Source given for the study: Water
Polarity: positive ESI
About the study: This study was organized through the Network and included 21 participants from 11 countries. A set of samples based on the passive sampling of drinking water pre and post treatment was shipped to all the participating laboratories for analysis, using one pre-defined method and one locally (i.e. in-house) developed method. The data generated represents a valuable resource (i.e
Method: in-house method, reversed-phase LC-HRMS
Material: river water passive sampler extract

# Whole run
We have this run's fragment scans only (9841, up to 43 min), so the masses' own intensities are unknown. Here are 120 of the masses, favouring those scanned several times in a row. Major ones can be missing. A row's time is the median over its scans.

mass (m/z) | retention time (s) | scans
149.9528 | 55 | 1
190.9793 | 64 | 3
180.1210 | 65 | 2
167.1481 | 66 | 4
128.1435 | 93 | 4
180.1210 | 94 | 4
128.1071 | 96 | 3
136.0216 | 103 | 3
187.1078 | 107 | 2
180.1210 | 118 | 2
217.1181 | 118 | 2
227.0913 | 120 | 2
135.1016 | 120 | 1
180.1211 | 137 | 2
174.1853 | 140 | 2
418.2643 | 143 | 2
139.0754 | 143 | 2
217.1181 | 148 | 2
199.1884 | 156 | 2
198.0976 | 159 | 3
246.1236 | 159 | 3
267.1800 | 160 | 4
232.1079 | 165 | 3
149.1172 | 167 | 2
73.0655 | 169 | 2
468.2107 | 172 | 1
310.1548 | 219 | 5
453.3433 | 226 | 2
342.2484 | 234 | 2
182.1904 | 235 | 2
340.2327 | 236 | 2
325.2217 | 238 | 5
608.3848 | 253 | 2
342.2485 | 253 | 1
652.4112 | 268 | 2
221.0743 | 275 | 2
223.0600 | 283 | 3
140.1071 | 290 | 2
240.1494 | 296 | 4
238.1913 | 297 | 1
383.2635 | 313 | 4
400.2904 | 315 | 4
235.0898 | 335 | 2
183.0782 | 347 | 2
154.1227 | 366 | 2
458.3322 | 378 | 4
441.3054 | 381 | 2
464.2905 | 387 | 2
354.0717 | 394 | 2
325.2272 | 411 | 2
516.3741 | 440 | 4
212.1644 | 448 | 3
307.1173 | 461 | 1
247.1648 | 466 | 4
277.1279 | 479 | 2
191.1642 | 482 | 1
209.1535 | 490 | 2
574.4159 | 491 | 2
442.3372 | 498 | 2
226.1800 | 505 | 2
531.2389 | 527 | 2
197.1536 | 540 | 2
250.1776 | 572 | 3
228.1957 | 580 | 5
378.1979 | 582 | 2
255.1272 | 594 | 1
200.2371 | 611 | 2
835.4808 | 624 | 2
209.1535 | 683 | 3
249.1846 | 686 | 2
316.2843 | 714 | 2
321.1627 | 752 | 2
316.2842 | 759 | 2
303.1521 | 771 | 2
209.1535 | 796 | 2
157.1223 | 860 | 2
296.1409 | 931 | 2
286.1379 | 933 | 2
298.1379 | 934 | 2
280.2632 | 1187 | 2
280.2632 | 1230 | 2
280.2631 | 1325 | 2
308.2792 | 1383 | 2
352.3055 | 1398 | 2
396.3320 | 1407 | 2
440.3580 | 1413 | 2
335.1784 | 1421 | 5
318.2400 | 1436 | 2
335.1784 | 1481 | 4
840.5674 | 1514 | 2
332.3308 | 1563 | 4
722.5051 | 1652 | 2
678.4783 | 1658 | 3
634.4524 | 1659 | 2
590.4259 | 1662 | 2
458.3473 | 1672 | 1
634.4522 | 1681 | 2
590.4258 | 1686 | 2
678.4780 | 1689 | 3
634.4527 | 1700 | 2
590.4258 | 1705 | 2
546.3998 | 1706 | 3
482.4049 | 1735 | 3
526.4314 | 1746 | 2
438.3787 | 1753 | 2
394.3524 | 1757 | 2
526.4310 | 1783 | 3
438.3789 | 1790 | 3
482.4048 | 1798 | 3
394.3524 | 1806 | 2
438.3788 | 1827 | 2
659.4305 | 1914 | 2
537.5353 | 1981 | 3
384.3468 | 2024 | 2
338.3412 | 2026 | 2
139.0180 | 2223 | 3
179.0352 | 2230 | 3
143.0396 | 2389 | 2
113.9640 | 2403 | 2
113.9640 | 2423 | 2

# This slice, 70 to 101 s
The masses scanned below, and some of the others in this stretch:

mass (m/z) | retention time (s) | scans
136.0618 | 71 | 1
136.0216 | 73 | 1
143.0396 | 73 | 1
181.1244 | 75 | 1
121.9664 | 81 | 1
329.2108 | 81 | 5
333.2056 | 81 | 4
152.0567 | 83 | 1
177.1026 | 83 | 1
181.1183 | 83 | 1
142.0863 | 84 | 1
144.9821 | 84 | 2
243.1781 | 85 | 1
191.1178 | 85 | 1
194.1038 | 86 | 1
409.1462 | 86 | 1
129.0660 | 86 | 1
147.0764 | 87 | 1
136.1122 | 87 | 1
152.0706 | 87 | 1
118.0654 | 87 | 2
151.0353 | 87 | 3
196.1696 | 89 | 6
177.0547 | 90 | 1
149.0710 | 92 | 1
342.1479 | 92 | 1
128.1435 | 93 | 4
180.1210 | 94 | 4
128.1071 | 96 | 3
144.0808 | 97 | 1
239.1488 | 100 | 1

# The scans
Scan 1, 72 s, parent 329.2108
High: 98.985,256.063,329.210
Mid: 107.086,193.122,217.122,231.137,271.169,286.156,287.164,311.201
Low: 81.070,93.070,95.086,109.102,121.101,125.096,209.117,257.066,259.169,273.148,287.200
C21H29O3+; most likely C21H28O3 as [M+H]+. No structure assigned.

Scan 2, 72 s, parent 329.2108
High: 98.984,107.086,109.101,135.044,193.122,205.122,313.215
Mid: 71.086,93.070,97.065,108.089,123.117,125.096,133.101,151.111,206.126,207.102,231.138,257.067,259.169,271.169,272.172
C21H29O3+; most likely C21H28O3 as [M+H]+. No structure assigned.
Assigned peaks: 71.086: C5H11+; 93.070: C7H9+; 97.065: C6H9O+; 107.086: C8H11+; 109.101: C8H13+; 123.117: C9H15+; 125.096: C8H13O+; 133.101: C10H13+; 135.044: C8H7O2+; 151.111: C10H15O+; 193.122: C12H17O2+; 205.122: C13H17O2+; 207.102: C12H15O3+; 231.138: C15H19O2+ (loss of C6H10O); 259.169: C17H23O2+ (loss of C4H6O); 271.169: C18H23O2+ (loss of C3H6O)

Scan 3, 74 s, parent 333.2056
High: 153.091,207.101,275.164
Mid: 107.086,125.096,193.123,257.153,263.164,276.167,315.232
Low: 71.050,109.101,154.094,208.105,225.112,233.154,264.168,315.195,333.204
[M+H]+ of C20H28O4; a weak lead is Cannabichromanon, CCCCCc1cc(O)c2c(c1)OC(C)(C)C(CCC(C)=O)C2=O or something close to it. Class: Benzopyrans.
Assigned peaks: 71.050: C4H7O+; 107.086: C8H11+; 109.101: C8H13+; 125.096: C8H13O+; 153.091: C9H13O2+; 193.123: C12H17O2+; 207.101: C12H15O3+; 225.112: C12H17O4+; 233.154: C15H21O2+; 263.164: C16H23O3+ (loss of C4H6O); 275.164: C17H23O3+ (loss of C3H6O); 315.195: C20H27O3+ (loss of H2O); 333.204: precursor
Ranked candidates for C20H28O4 [M+H]+: Cannabichromanon, CCCCCc1cc(O)c2c(c1)OC(C)(C)C(CCC(C)=O)C2=O (47%); other (53%)

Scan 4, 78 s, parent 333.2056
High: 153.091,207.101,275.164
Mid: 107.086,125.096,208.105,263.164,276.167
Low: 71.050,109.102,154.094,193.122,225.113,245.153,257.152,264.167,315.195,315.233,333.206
[M+H]+ of C20H28O4; a weak lead is Cannabichromanon, CCCCCc1cc(O)c2c(c1)OC(C)(C)C(CCC(C)=O)C2=O or something close to it. Class: Benzopyrans.
Assigned peaks: 71.050: C4H7O+; 107.086: C8H11+; 109.102: C8H13+; 125.096: C8H13O+; 153.091: C9H13O2+; 193.122: C12H17O2+; 207.101: C12H15O3+; 225.113: C12H17O4+; 263.164: C16H23O3+ (loss of C4H6O); 275.164: C17H23O3+ (loss of C3H6O); 315.195: C20H27O3+ (loss of H2O); 333.206: precursor
Ranked candidates for C20H28O4 [M+H]+: Cannabichromanon, CCCCCc1cc(O)c2c(c1)OC(C)(C)C(CCC(C)=O)C2=O (47%); other (53%)

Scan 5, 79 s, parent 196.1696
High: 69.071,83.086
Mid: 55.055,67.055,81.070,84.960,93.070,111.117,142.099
The ion is C12H22NO+.
Assigned peaks: 55.055: C4H7+; 67.055: C5H7+; 69.071: C5H9+; 81.070: C6H9+; 83.086: C6H11+; 93.070: C7H9+; 111.117: C8H15+ (loss of C4H7NO)

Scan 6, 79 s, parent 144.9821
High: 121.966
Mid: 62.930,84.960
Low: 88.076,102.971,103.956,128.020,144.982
Likely iron adduct ion: FeC3H7NO2+.

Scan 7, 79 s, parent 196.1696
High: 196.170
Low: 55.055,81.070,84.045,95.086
The ion is C12H22NO+.
Assigned peaks: 55.055: C4H7+; 81.070: C6H9+; 84.045: C4H6NO+; 95.086: C7H11+; 196.170: precursor

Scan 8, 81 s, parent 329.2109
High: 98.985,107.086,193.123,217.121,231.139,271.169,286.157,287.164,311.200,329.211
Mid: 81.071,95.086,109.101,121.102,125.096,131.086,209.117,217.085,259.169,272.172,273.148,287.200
C21H29O3+; most likely C21H28O3 as [M+H]+. No structure assigned. Class: Benzopyrans.
Assigned peaks: 81.071: C6H9+; 95.086: C7H11+; 107.086: C8H11+; 109.101: C8H13+; 121.102: C9H13+; 125.096: C8H13O+; 131.086: C10H11+; 193.123: C12H17O2+; 209.117: C12H17O3+; 217.085: C13H13O3+; 231.139: C15H19O2+ (loss of C6H10O); 259.169: C17H23O2+ (loss of C4H6O); 271.169: C18H23O2+ (loss of C3H6O); 273.148: C17H21O3+ (loss of C4H8); 286.157: C18H22O3+•; 287.164: C18H23O3+ (loss of C3H6); 287.200: C19H27O2+ (loss of C2H2O); 311.200: C21H27O2+ (loss of H2O); 329.211: precursor
Ranked candidates for C21H28O3 [M+H]+: CCCCCc1cc(O)c2c(c1)OC(C)(C)C1=C2C(=O)C(C)CC1 (8%); CCCCCc1cc(O)c2c(c1)OC(C)(C)C1=C2CC(C)CC1=O (8%); other (84%)

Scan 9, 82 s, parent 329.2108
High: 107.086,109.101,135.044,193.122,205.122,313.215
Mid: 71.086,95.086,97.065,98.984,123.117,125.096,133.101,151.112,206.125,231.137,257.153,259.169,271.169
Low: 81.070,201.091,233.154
C21H29O3+; most likely C21H28O3 as [M+H]+. No structure assigned.
Assigned peaks: 71.086: C5H11+; 81.070: C6H9+; 95.086: C7H11+; 97.065: C6H9O+; 107.086: C8H11+; 109.101: C8H13+; 123.117: C9H15+; 125.096: C8H13O+; 133.101: C10H13+; 135.044: C8H7O2+; 151.112: C10H15O+; 193.122: C12H17O2+; 201.091: C13H13O2+; 205.122: C13H17O2+; 231.137: C15H19O2+ (loss of C6H10O); 233.154: C15H21O2+ (loss of C6H8O); 257.153: C17H21O2+ (loss of C4H8O); 259.169: C17H23O2+ (loss of C4H6O); 271.169: C18H23O2+ (loss of C3H6O)

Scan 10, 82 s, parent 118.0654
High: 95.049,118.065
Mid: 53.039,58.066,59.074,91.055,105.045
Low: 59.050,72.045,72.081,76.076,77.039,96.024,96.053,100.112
Ion formula probably C8H8N+. The call may need more than this one scan.

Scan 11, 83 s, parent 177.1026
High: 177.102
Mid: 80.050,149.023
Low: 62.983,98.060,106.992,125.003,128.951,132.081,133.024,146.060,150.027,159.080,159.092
[M+H]+ of C10H12N2O, probably cotinine, CN1C(=O)CCC1c1cccnc1.

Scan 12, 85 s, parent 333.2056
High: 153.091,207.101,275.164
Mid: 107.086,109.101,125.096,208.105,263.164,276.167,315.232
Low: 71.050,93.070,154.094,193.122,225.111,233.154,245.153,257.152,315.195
[M+H]+ of C20H28O4; a weak lead is Cannabichromanon, CCCCCc1cc(O)c2c(c1)OC(C)(C)C(CCC(C)=O)C2=O or something close to it. Class: Benzopyrans.
Assigned peaks: 71.050: C4H7O+; 93.070: C7H9+; 107.086: C8H11+; 109.101: C8H13+; 125.096: C8H13O+; 153.091: C9H13O2+; 193.122: C12H17O2+; 207.101: C12H15O3+; 233.154: C15H21O2+; 263.164: C16H23O3+ (loss of C4H6O); 275.164: C17H23O3+ (loss of C3H6O); 315.195: C20H27O3+ (loss of H2O)
Ranked candidates for C20H28O4 [M+H]+: Cannabichromanon, CCCCCc1cc(O)c2c(c1)OC(C)(C)C(CCC(C)=O)C2=O (47%); other (53%)

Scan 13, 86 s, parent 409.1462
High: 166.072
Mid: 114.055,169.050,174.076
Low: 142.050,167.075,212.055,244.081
Formula candidates: C16H21N6O7+, score 0.65. The first would be C16H20N6O7 as [M+H]+. Assuming C16H21N6O7+: peaks explained: 244.081 C10H14NO6+, 174.076 C7H12NO4+, 169.050 C8H9O4+, 166.072 C6H8N5O+, 142.050 C6H8NO3+, 114.055 C5H8NO2+. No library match.

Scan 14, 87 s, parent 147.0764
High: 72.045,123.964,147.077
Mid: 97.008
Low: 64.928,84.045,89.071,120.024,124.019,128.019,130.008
The ion is C5H11N2O3+.

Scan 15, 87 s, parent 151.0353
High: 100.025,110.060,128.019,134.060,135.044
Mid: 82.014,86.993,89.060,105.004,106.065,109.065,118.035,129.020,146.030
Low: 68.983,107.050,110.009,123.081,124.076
Likely magnesium adduct ion: MgC5H7N2O2+. This scan alone may not settle the call.

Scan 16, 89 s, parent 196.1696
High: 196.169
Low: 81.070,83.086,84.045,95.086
The ion is C12H22NO+.
Assigned peaks: 81.070: C6H9+; 83.086: C6H11+; 84.045: C4H6NO+; 95.086: C7H11+; 196.169: precursor

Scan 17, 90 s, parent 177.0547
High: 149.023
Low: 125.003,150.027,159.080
Ion formula probably C10H9O3+. The call may need more than this one scan.
Assigned peaks: 149.023: C8H5O3+ (loss of C2H4)
Ranked candidates for C10H10O4 [M+H-H2O]+: Monoethyl phthalate, CCOC(=O)c1ccccc1C(=O)O (23%); other (77%)

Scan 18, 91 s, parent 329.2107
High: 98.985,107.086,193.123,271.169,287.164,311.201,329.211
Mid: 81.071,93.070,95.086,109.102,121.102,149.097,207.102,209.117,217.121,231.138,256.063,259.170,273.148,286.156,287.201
C21H29O3+; most likely C21H28O3 as [M+H]+. No structure assigned. Class: Benzopyrans.
Assigned peaks: 81.071: C6H9+; 93.070: C7H9+; 95.086: C7H11+; 107.086: C8H11+; 109.102: C8H13+; 121.102: C9H13+; 149.097: C10H13O+; 193.123: C12H17O2+; 207.102: C12H15O3+; 209.117: C12H17O3+; 231.138: C15H19O2+ (loss of C6H10O); 259.170: C17H23O2+ (loss of C4H6O); 271.169: C18H23O2+ (loss of C3H6O); 273.148: C17H21O3+ (loss of C4H8); 286.156: C18H22O3+•; 287.164: C18H23O3+ (loss of C3H6); 287.201: C19H27O2+ (loss of C2H2O); 311.201: C21H27O2+ (loss of H2O); 329.211: precursor
Ranked candidates for C21H28O3 [M+H]+: CCCCCc1cc(O)c2c(c1)OC(C)(C)C1=C2C(=O)C(C)CC1 (8%); CCCCCc1cc(O)c2c(c1)OC(C)(C)C1=C2CC(C)CC1=O (8%); other (84%)

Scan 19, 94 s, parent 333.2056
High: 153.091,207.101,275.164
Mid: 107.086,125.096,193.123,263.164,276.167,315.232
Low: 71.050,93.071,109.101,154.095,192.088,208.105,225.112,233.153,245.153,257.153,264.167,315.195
[M+H]+ of C20H28O4; a weak lead is Cannabichromanon, CCCCCc1cc(O)c2c(c1)OC(C)(C)C(CCC(C)=O)C2=O or something close to it. Class: Benzopyrans.
Assigned peaks: 71.050: C4H7O+; 107.086: C8H11+; 109.101: C8H13+; 125.096: C8H13O+; 153.091: C9H13O2+; 193.123: C12H17O2+; 207.101: C12H15O3+; 225.112: C12H17O4+; 233.153: C15H21O2+; 257.153: C17H21O2+ (loss of C3H8O2); 263.164: C16H23O3+ (loss of C4H6O); 275.164: C17H23O3+ (loss of C3H6O); 315.195: C20H27O3+ (loss of H2O)
Ranked candidates for C20H28O4 [M+H]+: Cannabichromanon, CCCCCc1cc(O)c2c(c1)OC(C)(C)C(CCC(C)=O)C2=O (47%); other (53%)

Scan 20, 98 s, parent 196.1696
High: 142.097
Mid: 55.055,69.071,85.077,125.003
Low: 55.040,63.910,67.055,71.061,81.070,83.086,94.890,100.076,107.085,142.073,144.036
Ion formula probably C12H22NO+. This scan alone may not settle the call. Much of the strong signal is not assigned to this ion.

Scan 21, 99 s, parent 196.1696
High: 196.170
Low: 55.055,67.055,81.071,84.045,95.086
The ion is C12H22NO+.
Assigned peaks: 55.055: C4H7+; 67.055: C5H7+; 81.071: C6H9+; 84.045: C4H6NO+; 95.086: C7H11+; 196.170: precursor
Ranked candidates for C12H21NO [M+H]+: N-prop-2-ynylnonanamide, C#CCNC(=O)CCCCCCCC (7%); CCCCCC=CCC1CCC(=O)N1 (in silico) (5%); other (88%)

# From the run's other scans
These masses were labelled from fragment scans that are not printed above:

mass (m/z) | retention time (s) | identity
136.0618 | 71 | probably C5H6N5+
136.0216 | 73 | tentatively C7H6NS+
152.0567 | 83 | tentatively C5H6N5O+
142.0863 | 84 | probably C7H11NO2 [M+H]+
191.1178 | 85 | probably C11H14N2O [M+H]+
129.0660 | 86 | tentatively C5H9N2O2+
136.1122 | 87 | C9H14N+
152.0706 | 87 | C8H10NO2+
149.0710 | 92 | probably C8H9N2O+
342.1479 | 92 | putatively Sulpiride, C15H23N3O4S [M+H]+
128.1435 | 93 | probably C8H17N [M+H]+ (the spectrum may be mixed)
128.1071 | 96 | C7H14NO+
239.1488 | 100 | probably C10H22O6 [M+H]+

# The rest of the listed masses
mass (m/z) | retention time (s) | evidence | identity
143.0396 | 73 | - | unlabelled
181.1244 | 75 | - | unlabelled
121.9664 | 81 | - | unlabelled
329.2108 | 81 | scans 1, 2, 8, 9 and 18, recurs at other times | probably C21H28O3 [M+H]+ (perhaps background, or a peak's tail)
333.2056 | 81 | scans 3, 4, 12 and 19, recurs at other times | tentatively Cannabichromanon or an isomer, C20H28O4 [M+H]+ (perhaps background, or a peak's tail)
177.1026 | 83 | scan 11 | likely cotinine, C10H12N2O [M+H]+
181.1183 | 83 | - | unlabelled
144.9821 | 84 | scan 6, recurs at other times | probably an iron adduct ion (perhaps background, or a peak's tail)
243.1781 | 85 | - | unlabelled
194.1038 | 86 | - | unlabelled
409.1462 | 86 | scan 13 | unlabelled
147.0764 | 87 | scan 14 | probably C5H11N2O3+
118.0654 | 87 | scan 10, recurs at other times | tentatively C8H8N+ (perhaps background, or a peak's tail)
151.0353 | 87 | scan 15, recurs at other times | probably a magnesium adduct ion (perhaps background, or a peak's tail)
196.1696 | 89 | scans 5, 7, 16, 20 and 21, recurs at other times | C12H22NO+ (perhaps background, or a peak's tail)
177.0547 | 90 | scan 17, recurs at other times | tentatively C10H9O3+ (perhaps background, or a peak's tail)
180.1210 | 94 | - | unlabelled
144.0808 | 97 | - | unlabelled